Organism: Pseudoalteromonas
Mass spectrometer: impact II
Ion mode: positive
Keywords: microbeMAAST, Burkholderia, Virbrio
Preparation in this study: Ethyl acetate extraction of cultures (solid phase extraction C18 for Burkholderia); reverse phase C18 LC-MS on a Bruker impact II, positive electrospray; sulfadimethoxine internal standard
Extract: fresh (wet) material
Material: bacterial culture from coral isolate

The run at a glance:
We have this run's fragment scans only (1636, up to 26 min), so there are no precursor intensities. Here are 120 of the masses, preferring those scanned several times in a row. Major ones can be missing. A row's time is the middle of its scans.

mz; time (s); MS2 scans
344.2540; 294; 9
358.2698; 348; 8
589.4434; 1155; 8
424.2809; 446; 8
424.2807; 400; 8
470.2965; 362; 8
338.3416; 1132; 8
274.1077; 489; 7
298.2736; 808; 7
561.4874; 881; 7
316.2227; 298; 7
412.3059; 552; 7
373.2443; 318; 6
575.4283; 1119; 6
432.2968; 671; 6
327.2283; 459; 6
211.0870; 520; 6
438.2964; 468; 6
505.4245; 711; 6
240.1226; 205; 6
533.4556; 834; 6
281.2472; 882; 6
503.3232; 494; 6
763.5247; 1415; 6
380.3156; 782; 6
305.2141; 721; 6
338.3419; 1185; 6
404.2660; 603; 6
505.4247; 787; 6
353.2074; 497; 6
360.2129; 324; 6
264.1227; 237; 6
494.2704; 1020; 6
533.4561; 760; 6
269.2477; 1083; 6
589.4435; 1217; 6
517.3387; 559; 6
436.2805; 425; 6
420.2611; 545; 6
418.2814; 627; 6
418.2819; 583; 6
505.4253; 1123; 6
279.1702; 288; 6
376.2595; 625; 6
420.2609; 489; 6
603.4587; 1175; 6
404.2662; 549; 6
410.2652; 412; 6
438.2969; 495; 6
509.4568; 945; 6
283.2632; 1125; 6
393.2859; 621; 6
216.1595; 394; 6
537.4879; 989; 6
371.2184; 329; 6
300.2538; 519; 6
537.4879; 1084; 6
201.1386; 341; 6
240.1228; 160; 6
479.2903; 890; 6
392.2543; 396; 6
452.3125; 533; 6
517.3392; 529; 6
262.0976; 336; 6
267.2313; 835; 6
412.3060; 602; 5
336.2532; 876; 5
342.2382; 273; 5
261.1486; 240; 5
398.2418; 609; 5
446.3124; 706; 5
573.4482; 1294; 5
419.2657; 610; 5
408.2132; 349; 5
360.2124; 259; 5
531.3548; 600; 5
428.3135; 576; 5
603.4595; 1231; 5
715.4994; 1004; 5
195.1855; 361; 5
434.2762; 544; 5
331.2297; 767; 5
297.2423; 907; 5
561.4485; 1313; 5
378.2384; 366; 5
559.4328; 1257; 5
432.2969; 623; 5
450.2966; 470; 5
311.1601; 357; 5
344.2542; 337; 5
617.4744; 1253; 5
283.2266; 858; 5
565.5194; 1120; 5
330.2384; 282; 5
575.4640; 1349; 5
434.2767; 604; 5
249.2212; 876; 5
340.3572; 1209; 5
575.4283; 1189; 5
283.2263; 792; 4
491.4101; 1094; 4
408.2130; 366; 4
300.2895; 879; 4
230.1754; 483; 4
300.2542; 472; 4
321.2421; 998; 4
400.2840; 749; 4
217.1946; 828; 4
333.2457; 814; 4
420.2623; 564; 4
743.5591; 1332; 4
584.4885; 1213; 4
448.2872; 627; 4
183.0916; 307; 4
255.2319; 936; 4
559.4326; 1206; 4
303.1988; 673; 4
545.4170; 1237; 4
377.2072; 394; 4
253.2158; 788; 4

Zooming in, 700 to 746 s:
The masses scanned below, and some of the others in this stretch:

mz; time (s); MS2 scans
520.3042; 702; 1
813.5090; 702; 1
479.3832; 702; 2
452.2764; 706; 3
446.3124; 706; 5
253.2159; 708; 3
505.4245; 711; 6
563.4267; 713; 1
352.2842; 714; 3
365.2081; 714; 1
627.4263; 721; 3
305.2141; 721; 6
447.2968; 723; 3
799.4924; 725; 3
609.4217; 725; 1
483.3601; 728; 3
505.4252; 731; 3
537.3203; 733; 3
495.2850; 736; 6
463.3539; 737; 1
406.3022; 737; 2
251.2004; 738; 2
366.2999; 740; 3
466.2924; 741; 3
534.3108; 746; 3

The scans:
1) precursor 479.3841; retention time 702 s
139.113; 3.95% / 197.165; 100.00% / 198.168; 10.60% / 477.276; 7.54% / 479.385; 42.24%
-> Tentative composition C28H51N2O4+. A better scan would help confirm this. (p = 0.75).
Peaks: 197.165 C11H21N2O+; 479.385 C28H51N2O4+ precursor

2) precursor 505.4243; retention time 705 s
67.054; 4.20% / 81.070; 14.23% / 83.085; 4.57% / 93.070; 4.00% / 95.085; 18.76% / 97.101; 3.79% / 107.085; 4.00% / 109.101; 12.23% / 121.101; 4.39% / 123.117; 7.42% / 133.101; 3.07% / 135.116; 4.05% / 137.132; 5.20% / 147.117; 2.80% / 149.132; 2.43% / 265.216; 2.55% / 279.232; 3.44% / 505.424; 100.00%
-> Composition C32H57O4+; not identified further. (p = 0.99).
Peaks: 67.054 C5H7+; 81.070 C6H9+; 83.085 C6H11+; 93.070 C7H9+; 95.085 C7H11+; 97.101 C7H13+; 107.085 C8H11+; 109.101 C8H13+; 121.101 C9H13+; 123.117 C9H15+; 133.101 C10H13+; 135.116 C10H15+; 137.132 C10H17+; 147.117 C11H15+; 149.132 C11H17+; 265.216 C17H29O2+; 279.232 C18H31O2+; 505.424 C32H57O4+ precursor

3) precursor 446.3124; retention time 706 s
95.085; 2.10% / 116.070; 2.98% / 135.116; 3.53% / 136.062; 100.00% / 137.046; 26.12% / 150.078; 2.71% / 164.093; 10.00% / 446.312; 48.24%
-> Tentative composition C24H40N5O3+. (p = 0.64).
Peaks: 136.062 C5H6N5+; 137.046 C5H5N4O+; 164.093 C7H10N5+; 446.312 C24H40N5O3+ precursor
Structure candidates for C24H39N5O3 [M+H]+, most likely first: O=C(O)CCCCCCCCCCCCCCCCCC(=O)Nc1ncnc2nc[nH]c12 (in silico), p=0.14; CCCCCCCCCCCCCC(=O)Nc1ncnc2c1ncn2C1CCC(CO)O1, p=0.05; other, p=0.81

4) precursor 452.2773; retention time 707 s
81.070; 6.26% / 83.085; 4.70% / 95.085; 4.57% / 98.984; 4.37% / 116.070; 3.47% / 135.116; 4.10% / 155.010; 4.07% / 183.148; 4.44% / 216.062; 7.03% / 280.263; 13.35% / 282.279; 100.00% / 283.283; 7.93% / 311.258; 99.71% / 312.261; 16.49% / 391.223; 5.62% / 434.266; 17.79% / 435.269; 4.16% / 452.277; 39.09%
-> Level 3: LPE 16:1 | C21H42NO7P | [M+H]+. The chain is known only by its carbons and double bonds.
Peaks: 81.070 C6H9+; 83.085 C6H11+; 95.085 C7H11+; 98.984 H4O4P+; 135.116 C10H15+; 155.010 C3H8O5P+; 280.263 C18H34NO+; 282.279 C18H36NO+; 311.258 C19H35O3+; 391.223 C19H36O6P+ (loss of C2H7NO); 434.266 C21H41NO6P+ (loss of H2O); 452.277 C21H43NO7P+ precursor

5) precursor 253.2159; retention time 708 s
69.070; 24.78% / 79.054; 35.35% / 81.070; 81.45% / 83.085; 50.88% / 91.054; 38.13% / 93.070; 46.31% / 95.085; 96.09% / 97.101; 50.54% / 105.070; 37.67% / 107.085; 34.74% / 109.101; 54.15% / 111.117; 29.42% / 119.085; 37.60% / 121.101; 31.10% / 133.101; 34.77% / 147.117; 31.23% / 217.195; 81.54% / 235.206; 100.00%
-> Composition C16H29O2+; not identified further. (p = 1.00). Class: Fatty Acyls.
Peaks: 69.070 C5H9+; 79.054 C6H7+; 81.070 C6H9+; 83.085 C6H11+; 91.054 C7H7+; 93.070 C7H9+; 95.085 C7H11+; 97.101 C7H13+; 105.070 C8H9+; 107.085 C8H11+; 109.101 C8H13+; 111.117 C8H15+; 119.085 C9H11+; 121.101 C9H13+; 133.101 C10H13+; 217.195 C16H25+ (loss of 2 H2O); 235.206 C16H27O+ (loss of H2O)

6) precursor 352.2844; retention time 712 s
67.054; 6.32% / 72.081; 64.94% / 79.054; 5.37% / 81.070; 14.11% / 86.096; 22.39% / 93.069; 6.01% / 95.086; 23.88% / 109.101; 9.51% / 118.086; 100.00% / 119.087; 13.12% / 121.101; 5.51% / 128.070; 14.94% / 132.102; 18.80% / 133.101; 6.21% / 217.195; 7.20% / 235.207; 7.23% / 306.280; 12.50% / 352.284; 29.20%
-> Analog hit: FA 16:2 amide of leucine | [M+H]+ | delta -14.0157 | -CH2. Likely C21H37NO3, observed as [M+H]+. Most simply one CH2 fewer (demethylated form or lower homolog), position undetermined. Treat the relationship as a lead only.
Peaks: 67.054 C5H7+; 72.081 C4H10N+; 79.054 C6H7+; 81.070 C6H9+; 86.096 C5H12N+; 93.069 C7H9+; 95.086 C7H11+; 109.101 C8H13+; 118.086 C5H12NO2+; 121.101 C9H13+; 132.102 C6H14NO2+; 133.101 C10H13+; 217.195 C16H25+; 306.280 C20H36NO+ (loss of CH2O2); 352.284 C21H38NO3+ precursor

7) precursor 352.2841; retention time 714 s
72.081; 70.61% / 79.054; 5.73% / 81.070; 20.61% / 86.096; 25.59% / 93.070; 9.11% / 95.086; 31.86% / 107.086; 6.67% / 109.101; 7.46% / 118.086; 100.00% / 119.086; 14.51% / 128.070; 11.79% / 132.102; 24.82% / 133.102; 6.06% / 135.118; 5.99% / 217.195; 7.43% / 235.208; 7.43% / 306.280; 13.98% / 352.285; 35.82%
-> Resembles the [M+H]+ spectrum of FA 14:2 amide of valine (m/z 324.2533); the precursor differs by +C2H4. So [M+H]+ of C21H37NO3. Probably C2H4 more (chain two carbons longer, or two methyls); the site is not known. The formula is firmer than the structure.
Peaks: 72.081 C4H10N+; 79.054 C6H7+; 81.070 C6H9+; 86.096 C5H12N+; 93.070 C7H9+; 95.086 C7H11+; 107.086 C8H11+; 109.101 C8H13+; 118.086 C5H12NO2+; 132.102 C6H14NO2+; 217.195 C16H25+; 306.280 C20H36NO+ (loss of CH2O2); 352.285 C21H38NO3+ precursor

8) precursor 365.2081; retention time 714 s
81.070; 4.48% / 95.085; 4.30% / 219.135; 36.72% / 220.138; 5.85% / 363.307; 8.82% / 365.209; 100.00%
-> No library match. No formula scored well. Small ions: 95.085 C7H11+, 81.070 C6H9+.

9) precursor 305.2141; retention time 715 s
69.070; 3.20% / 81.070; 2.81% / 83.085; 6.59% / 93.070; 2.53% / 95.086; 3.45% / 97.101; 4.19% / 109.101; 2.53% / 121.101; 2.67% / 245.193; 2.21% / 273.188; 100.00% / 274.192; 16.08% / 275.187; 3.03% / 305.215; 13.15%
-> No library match. Formula candidates: C16H33O3S+ 0.85. Top candidate: [M+H]+ of C16H32O3S. Assuming C16H33O3S+: assigned product ions: 273.188 C15H29O2S+, 97.101 C7H13+, 83.085 C6H11+. Neutral losses: CH4O to 273.188.

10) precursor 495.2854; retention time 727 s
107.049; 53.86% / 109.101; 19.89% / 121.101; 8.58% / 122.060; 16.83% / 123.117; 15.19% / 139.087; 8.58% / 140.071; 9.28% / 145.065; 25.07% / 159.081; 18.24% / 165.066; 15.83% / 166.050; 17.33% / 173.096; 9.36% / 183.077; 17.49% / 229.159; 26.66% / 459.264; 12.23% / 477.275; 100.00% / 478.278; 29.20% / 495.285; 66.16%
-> Composition C29H39N2O5+; not identified further. (p = 1.00).
Peaks: 107.049 C7H7O+; 109.101 C8H13+; 121.101 C9H13+; 122.060 C7H8NO+; 123.117 C9H15+; 139.087 C7H11N2O+; 140.071 C7H10NO2+; 145.065 C10H9O+; 159.081 C11H11O+; 165.066 C8H9N2O2+; 166.050 C8H8NO3+; 173.096 C12H13O+; 183.077 C8H11N2O3+; 229.159 C16H21O+; 459.264 C29H35N2O3+ (loss of 2 H2O); 477.275 C29H37N2O4+ (loss of H2O); 495.285 C29H39N2O5+ precursor

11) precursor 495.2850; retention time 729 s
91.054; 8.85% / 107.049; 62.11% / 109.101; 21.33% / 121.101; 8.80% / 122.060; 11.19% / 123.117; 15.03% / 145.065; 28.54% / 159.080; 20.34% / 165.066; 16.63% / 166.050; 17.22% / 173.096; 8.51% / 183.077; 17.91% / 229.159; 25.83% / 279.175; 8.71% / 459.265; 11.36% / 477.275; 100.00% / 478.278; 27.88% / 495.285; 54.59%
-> Composition C29H39N2O5+; not identified further. (p = 1.00).
Peaks: 91.054 C7H7+; 107.049 C7H7O+; 109.101 C8H13+; 121.101 C9H13+; 122.060 C7H8NO+; 123.117 C9H15+; 145.065 C10H9O+; 159.080 C11H11O+; 165.066 C8H9N2O2+; 166.050 C8H8NO3+; 173.096 C12H13O+; 183.077 C8H11N2O3+; 229.159 C16H21O+; 279.175 C20H23O+; 459.265 C29H35N2O3+ (loss of 2 H2O); 477.275 C29H37N2O4+ (loss of H2O); 495.285 C29H39N2O5+ precursor

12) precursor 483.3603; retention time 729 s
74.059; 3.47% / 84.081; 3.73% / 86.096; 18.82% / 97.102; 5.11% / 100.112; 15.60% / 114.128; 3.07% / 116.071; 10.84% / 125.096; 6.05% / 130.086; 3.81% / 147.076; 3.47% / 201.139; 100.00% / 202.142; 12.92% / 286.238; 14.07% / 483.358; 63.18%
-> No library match. Formula candidates: C27H51N2O3S+ 0.41. Small ions: 125.096 C8H13O+, 116.071 C5H10NO2+, 100.112 C6H14N+, 97.102 C7H13+, 86.096 C5H12N+. Often a marker: 86.096 (leucine or isoleucine immonium); isomers are possible.

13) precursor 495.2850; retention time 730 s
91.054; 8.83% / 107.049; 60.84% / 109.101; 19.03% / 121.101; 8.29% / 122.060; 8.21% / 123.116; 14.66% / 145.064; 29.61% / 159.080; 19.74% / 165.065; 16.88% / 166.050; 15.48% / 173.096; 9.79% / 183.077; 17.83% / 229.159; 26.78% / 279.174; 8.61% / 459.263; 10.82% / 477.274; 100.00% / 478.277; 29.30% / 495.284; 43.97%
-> Composition C29H39N2O5+; not identified further. (p = 1.00).
Peaks: 91.054 C7H7+; 107.049 C7H7O+; 109.101 C8H13+; 121.101 C9H13+; 122.060 C7H8NO+; 123.116 C9H15+; 145.064 C10H9O+; 159.080 C11H11O+; 165.065 C8H9N2O2+; 166.050 C8H8NO3+; 173.096 C12H13O+; 183.077 C8H11N2O3+; 229.159 C16H21O+; 279.174 C20H23O+; 459.263 C29H35N2O3+ (loss of 2 H2O); 477.274 C29H37N2O4+ (loss of H2O); 495.284 C29H39N2O5+ precursor

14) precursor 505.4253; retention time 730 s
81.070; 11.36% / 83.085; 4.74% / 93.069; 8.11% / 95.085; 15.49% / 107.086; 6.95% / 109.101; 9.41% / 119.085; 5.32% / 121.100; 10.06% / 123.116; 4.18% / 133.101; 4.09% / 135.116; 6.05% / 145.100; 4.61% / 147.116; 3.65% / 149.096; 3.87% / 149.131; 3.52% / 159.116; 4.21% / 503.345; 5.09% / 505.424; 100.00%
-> Composition C32H57O4+; not identified further. (p = 0.99).
Peaks: 81.070 C6H9+; 83.085 C6H11+; 93.069 C7H9+; 95.085 C7H11+; 107.086 C8H11+; 109.101 C8H13+; 119.085 C9H11+; 121.100 C9H13+; 123.116 C9H15+; 133.101 C10H13+; 135.116 C10H15+; 145.100 C11H13+; 147.116 C11H15+; 149.096 C10H13O+; 159.116 C12H15+; 505.424 C32H57O4+ precursor

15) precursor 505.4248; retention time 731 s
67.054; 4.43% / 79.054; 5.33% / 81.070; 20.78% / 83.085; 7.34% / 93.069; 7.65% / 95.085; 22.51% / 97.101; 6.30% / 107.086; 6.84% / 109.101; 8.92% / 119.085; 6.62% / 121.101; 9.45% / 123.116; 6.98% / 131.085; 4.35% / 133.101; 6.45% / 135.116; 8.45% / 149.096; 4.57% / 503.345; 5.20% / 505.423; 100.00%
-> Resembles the [M+H]+ spectrum of Panaxatriol (CC1(C)CCCC(C)(C2CCC3(C)C2C(O)CC2C4(C)CCC(O)C(C)(C)C4C(O)CC23C)O1, m/z 477.3938); the precursor differs by +C2H4. That gives C32H56O4 ([M+H]+). The scaffold is a hypothesis.
Peaks: 67.054 C5H7+; 79.054 C6H7+; 81.070 C6H9+; 83.085 C6H11+; 93.069 C7H9+; 95.085 C7H11+; 97.101 C7H13+; 107.086 C8H11+; 109.101 C8H13+; 119.085 C9H11+; 121.101 C9H13+; 123.116 C9H15+; 131.085 C10H11+; 133.101 C10H13+; 135.116 C10H15+; 505.423 C32H57O4+ precursor

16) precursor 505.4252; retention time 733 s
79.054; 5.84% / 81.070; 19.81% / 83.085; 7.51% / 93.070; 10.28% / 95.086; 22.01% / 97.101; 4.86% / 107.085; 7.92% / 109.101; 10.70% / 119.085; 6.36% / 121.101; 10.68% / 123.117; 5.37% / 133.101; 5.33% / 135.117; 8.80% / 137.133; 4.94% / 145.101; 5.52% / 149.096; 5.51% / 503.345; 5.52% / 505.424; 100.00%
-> Composition C32H57O4+; not identified further. (p = 0.99).
Peaks: 79.054 C6H7+; 81.070 C6H9+; 83.085 C6H11+; 93.070 C7H9+; 95.086 C7H11+; 97.101 C7H13+; 107.085 C8H11+; 109.101 C8H13+; 119.085 C9H11+; 121.101 C9H13+; 123.117 C9H15+; 133.101 C10H13+; 135.117 C10H15+; 137.133 C10H17+; 145.101 C11H13+; 149.096 C10H13O+; 505.424 C32H57O4+ precursor

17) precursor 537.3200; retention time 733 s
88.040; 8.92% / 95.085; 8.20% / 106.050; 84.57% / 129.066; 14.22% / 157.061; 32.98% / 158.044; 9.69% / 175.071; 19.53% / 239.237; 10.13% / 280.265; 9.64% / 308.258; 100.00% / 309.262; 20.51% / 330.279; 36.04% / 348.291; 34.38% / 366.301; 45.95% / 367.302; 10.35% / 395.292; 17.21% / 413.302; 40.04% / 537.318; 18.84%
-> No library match. Formula candidates: C25H49N2O8S+ 0.13. Small ions: 157.061 C6H9N2O3+, 129.066 C5H9N2O2+, 106.050 C3H8NO3+, 95.085 C7H11+, 88.040 C3H6NO2+.

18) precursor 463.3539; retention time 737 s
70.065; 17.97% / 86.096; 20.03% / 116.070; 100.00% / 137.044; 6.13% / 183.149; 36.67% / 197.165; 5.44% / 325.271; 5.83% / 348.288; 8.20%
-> Ion C27H47N2O4+, likely [M+H]+ of C27H46N2O4; structure open. (p = 0.92). Class: Carboxylic acids and derivatives.
Peaks: 70.065 C4H8N+; 86.096 C5H12N+; 116.070 C5H10NO2+; 183.149 C10H19N2O+; 197.165 C11H21N2O+; 348.288 C22H38NO2+

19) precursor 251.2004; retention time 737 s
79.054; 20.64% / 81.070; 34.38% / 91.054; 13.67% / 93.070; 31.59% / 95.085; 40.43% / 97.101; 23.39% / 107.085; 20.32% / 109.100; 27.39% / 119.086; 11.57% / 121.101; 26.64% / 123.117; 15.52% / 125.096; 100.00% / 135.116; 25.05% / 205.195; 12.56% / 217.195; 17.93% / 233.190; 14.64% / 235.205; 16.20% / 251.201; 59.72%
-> Composition C16H27O2+; not identified further. (p = 1.00).
Peaks: 79.054 C6H7+; 81.070 C6H9+; 91.054 C7H7+; 93.070 C7H9+; 95.085 C7H11+; 97.101 C7H13+; 107.085 C8H11+; 109.100 C8H13+; 119.086 C9H11+; 121.101 C9H13+; 123.117 C9H15+; 125.096 C8H13O+; 135.116 C10H15+; 205.195 C15H25+ (loss of CH2O2); 233.190 C16H25O+ (loss of H2O); 251.201 C16H27O2+ precursor

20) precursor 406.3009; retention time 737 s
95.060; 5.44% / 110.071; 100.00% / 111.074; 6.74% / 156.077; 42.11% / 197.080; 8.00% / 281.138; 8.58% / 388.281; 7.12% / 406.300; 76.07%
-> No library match. No formula scored well. Small ions: 156.077 C6H10N3O2+, 110.071 C5H8N3+, 95.060 C5H7N2+. Often a marker: 110.071 (histidine immonium); isomers are possible.

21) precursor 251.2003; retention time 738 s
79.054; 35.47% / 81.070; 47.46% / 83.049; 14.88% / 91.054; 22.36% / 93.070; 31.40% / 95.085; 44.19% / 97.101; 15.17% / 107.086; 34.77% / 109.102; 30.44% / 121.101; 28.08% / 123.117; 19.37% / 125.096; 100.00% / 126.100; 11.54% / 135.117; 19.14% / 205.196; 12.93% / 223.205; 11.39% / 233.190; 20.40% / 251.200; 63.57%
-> Composition C16H27O2+; not identified further. (p = 1.00).
Peaks: 79.054 C6H7+; 81.070 C6H9+; 83.049 C5H7O+; 91.054 C7H7+; 93.070 C7H9+; 95.085 C7H11+; 97.101 C7H13+; 107.086 C8H11+; 109.102 C8H13+; 121.101 C9H13+; 123.117 C9H15+; 125.096 C8H13O+; 135.117 C10H15+; 205.196 C15H25+ (loss of CH2O2); 223.205 C15H27O+ (loss of CO); 233.190 C16H25O+ (loss of H2O); 251.200 C16H27O2+ precursor

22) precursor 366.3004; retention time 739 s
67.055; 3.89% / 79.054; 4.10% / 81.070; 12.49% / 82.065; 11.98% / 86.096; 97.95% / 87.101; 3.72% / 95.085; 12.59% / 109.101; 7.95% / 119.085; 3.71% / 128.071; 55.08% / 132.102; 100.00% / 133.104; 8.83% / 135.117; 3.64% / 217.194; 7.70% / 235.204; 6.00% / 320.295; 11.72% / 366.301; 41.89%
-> Level 3: C22H39NO3 | [M+H]+ | FA 16:2 amide of leucine or isomer. Double-bond position and branching are not determined. Class: N-acyl amide.
Peaks: 67.055 C5H7+; 79.054 C6H7+; 81.070 C6H9+; 86.096 C5H12N+; 95.085 C7H11+; 109.101 C8H13+; 119.085 C9H11+; 132.102 C6H14NO2+; 135.117 C10H15+; 217.194 C16H25+; 235.204 C16H27O+; 320.295 C21H38NO+ (loss of CH2O2); 366.301 C22H40NO3+ precursor

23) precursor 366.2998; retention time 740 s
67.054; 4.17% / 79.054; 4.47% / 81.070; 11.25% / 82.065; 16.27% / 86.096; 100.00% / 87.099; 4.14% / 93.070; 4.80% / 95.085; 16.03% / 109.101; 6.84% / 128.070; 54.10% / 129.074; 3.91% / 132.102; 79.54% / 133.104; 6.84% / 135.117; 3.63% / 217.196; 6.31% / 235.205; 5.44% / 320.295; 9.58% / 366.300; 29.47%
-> Level 3: C22H39NO3 | [M+H]+ | FA 16:2 amide of leucine or isomer. Class: N-acyl amide.
Peaks: 67.054 C5H7+; 79.054 C6H7+; 81.070 C6H9+; 86.096 C5H12N+; 93.070 C7H9+; 95.085 C7H11+; 109.101 C8H13+; 132.102 C6H14NO2+; 135.117 C10H15+; 217.196 C16H25+; 235.205 C16H27O+; 320.295 C21H38NO+ (loss of CH2O2); 366.300 C22H40NO3+ precursor

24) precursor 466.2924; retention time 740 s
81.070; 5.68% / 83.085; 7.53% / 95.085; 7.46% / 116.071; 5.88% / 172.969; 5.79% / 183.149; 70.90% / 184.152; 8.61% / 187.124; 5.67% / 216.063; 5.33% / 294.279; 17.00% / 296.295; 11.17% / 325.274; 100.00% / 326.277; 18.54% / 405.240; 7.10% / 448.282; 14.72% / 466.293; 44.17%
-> LPE 17:1, C22H44NO7P, [M+H]+; lysophosphatidylethanolamine by its class-specific fragments.
Peaks: 81.070 C6H9+; 83.085 C6H11+; 95.085 C7H11+; 116.071 C5H10NO2+; 216.063 C5H15NO6P+; 294.279 C19H36NO+; 296.295 C19H38NO+; 325.274 C20H37O3+; 405.240 C20H38O6P+ (loss of C2H7NO); 448.282 C22H43NO6P+ (loss of H2O); 466.293 C22H45NO7P+ precursor

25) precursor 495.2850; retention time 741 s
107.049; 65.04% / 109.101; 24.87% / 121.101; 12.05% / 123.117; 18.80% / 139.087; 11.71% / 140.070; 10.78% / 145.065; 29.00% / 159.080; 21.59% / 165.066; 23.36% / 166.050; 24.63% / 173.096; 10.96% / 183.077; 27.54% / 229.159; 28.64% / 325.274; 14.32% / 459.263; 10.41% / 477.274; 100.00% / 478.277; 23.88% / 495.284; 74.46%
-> Ion C29H39N2O5+, likely [M+H]+ of C29H38N2O5; structure open. (p = 0.92).
Peaks: 107.049 C7H7O+; 109.101 C8H13+; 121.101 C9H13+; 123.117 C9H15+; 139.087 C7H11N2O+; 140.070 C7H10NO2+; 145.065 C10H9O+; 159.080 C11H11O+; 165.066 C8H9N2O2+; 166.050 C8H8NO3+; 173.096 C12H13O+; 183.077 C8H11N2O3+; 229.159 C16H21O+; 459.263 C29H35N2O3+ (loss of 2 H2O); 477.274 C29H37N2O4+ (loss of H2O); 495.284 C29H39N2O5+ precursor
Structure candidates for C29H38N2O5 [M+H]+, most likely first: Ikarugamycin epoxide, CCC1C(C)CC2C3CC4C=CC(O)=C5C(=O)NC(CCCNC(=O)C=CCC4C3C3OC3C12)C5=O, p=0.22; Xanthobaccin C, CCC1CC2CC3C4CC=CC(=O)NCCCC5NC(=O)C(=C5O)C(=O)C=CC4CC(=O)C3C2C1C, p=0.05; other, p=0.73

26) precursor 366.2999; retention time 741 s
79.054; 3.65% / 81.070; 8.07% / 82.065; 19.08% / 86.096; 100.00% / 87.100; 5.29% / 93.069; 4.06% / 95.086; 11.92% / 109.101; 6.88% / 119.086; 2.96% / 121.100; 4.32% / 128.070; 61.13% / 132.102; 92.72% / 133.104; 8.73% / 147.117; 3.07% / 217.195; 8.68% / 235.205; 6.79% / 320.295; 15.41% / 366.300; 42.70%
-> Level 3: C22H39NO3 | [M+H]+ | FA 16:2 amide of leucine or isomer. (N-acyl amide).
Peaks: 79.054 C6H7+; 81.070 C6H9+; 86.096 C5H12N+; 93.069 C7H9+; 95.086 C7H11+; 109.101 C8H13+; 119.086 C9H11+; 121.100 C9H13+; 132.102 C6H14NO2+; 147.117 C11H15+; 217.195 C16H25+; 235.205 C16H27O+; 320.295 C21H38NO+ (loss of CH2O2); 366.300 C22H40NO3+ precursor

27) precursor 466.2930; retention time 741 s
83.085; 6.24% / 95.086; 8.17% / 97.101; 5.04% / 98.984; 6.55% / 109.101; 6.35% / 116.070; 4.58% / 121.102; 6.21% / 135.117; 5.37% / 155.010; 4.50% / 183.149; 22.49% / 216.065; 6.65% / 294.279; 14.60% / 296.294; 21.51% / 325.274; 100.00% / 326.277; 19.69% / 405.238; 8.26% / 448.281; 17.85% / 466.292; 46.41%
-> Lipid: LPE 17:1 (C22H44NO7P, [M+H]+). The chain is known only by its carbons and double bonds.
Peaks: 83.085 C6H11+; 95.086 C7H11+; 97.101 C7H13+; 98.984 H4O4P+; 109.101 C8H13+; 116.070 C5H10NO2+; 121.102 C9H13+; 135.117 C10H15+; 155.010 C3H8O5P+; 294.279 C19H36NO+; 296.294 C19H38NO+; 325.274 C20H37O3+; 448.281 C22H43NO6P+ (loss of H2O); 466.292 C22H45NO7P+ precursor

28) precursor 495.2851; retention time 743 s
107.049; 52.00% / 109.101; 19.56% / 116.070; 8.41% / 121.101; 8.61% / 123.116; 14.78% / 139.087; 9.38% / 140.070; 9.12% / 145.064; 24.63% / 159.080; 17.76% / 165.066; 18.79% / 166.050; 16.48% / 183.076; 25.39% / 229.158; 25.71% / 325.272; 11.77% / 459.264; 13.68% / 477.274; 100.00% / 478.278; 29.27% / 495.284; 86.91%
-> Ion C29H39N2O5+, likely [M+H]+ of C29H38N2O5; structure open. (p = 0.93).
Peaks: 107.049 C7H7O+; 109.101 C8H13+; 116.070 C5H10NO2+; 121.101 C9H13+; 123.116 C9H15+; 139.087 C7H11N2O+; 140.070 C7H10NO2+; 145.064 C10H9O+; 159.080 C11H11O+; 165.066 C8H9N2O2+; 166.050 C8H8NO3+; 183.076 C8H11N2O3+; 229.158 C16H21O+; 459.264 C29H35N2O3+ (loss of 2 H2O); 477.274 C29H37N2O4+ (loss of H2O); 495.284 C29H39N2O5+ precursor
Structure candidates for C29H38N2O5 [M+H]+, most likely first: Ikarugamycin epoxide, CCC1C(C)CC2C3CC4C=CC(O)=C5C(=O)NC(CCCNC(=O)C=CCC4C3C3OC3C12)C5=O, p=0.13; Xanthobaccin C, CCC1CC2CC3C4CC=CC(=O)NCCCC5NC(=O)C(=C5O)C(=O)C=CC4CC(=O)C3C2C1C, p=0.13; other, p=0.74

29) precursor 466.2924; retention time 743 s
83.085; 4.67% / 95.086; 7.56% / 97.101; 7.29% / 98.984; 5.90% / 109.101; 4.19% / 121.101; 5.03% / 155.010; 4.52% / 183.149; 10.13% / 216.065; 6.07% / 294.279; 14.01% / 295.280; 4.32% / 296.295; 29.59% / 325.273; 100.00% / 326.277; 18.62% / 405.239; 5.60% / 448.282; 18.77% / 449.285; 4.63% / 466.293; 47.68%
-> [M+H]+ of LPE 17:1, C22H44NO7P (rule-based lipid annotation).
Peaks: 83.085 C6H11+; 95.086 C7H11+; 97.101 C7H13+; 98.984 H4O4P+; 109.101 C8H13+; 121.101 C9H13+; 155.010 C3H8O5P+; 294.279 C19H36NO+; 296.295 C19H38NO+; 325.273 C20H37O3+; 405.239 C20H38O6P+ (loss of C2H7NO); 448.282 C22H43NO6P+ (loss of H2O); 466.293 C22H45NO7P+ precursor

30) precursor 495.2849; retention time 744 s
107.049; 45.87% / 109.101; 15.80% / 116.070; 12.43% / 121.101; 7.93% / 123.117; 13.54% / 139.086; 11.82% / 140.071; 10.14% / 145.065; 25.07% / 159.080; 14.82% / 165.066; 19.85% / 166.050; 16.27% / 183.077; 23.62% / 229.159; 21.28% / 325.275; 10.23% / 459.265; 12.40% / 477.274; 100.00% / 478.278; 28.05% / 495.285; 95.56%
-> Ion C29H39N2O5+, likely [M+H]+ of C29H38N2O5; structure open. (p = 0.92).
Peaks: 107.049 C7H7O+; 109.101 C8H13+; 116.070 C5H10NO2+; 121.101 C9H13+; 123.117 C9H15+; 139.086 C7H11N2O+; 140.071 C7H10NO2+; 145.065 C10H9O+; 159.080 C11H11O+; 165.066 C8H9N2O2+; 166.050 C8H8NO3+; 183.077 C8H11N2O3+; 229.159 C16H21O+; 325.275 C23H35N+•; 459.265 C29H35N2O3+ (loss of 2 H2O); 477.274 C29H37N2O4+ (loss of H2O); 495.285 C29H39N2O5+ precursor
Structure candidates for C29H38N2O5 [M+H]+, most likely first: Ikarugamycin epoxide, CCC1C(C)CC2C3CC4C=CC(O)=C5C(=O)NC(CCCNC(=O)C=CCC4C3C3OC3C12)C5=O, p=0.22; Xanthobaccin C, CCC1CC2CC3C4CC=CC(=O)NCCCC5NC(=O)C(=C5O)C(=O)C=CC4CC(=O)C3C2C1C, p=0.05; other, p=0.73

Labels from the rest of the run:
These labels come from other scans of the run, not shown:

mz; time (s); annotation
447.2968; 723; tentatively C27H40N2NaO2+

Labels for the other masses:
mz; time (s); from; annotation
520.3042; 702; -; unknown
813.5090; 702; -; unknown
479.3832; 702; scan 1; tentatively C28H51N2O4+
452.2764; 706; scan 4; LPE 16:1, C21H42NO7P [M+H]+
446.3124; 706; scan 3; tentatively C24H40N5O3+
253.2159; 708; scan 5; C16H29O2+
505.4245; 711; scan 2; C32H57O4+
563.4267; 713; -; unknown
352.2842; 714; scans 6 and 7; probably C21H37NO3 [M+H]+
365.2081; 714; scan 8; unknown
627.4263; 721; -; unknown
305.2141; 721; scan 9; unknown
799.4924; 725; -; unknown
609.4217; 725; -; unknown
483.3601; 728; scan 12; unknown
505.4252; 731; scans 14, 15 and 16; probably C32H56O4 [M+H]+
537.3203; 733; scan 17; unknown
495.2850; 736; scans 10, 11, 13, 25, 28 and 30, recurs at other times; probably C29H38N2O5 [M+H]+ (perhaps background, or a peak's tail)
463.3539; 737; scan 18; probably C27H46N2O4 [M+H]+
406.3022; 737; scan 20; unknown
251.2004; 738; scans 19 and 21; C16H27O2+
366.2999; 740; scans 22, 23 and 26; tentatively FA 16:2 amide of leucine or an isomer, C22H39NO3 [M+H]+
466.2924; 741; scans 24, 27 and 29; LPE 17:1, C22H44NO7P [M+H]+
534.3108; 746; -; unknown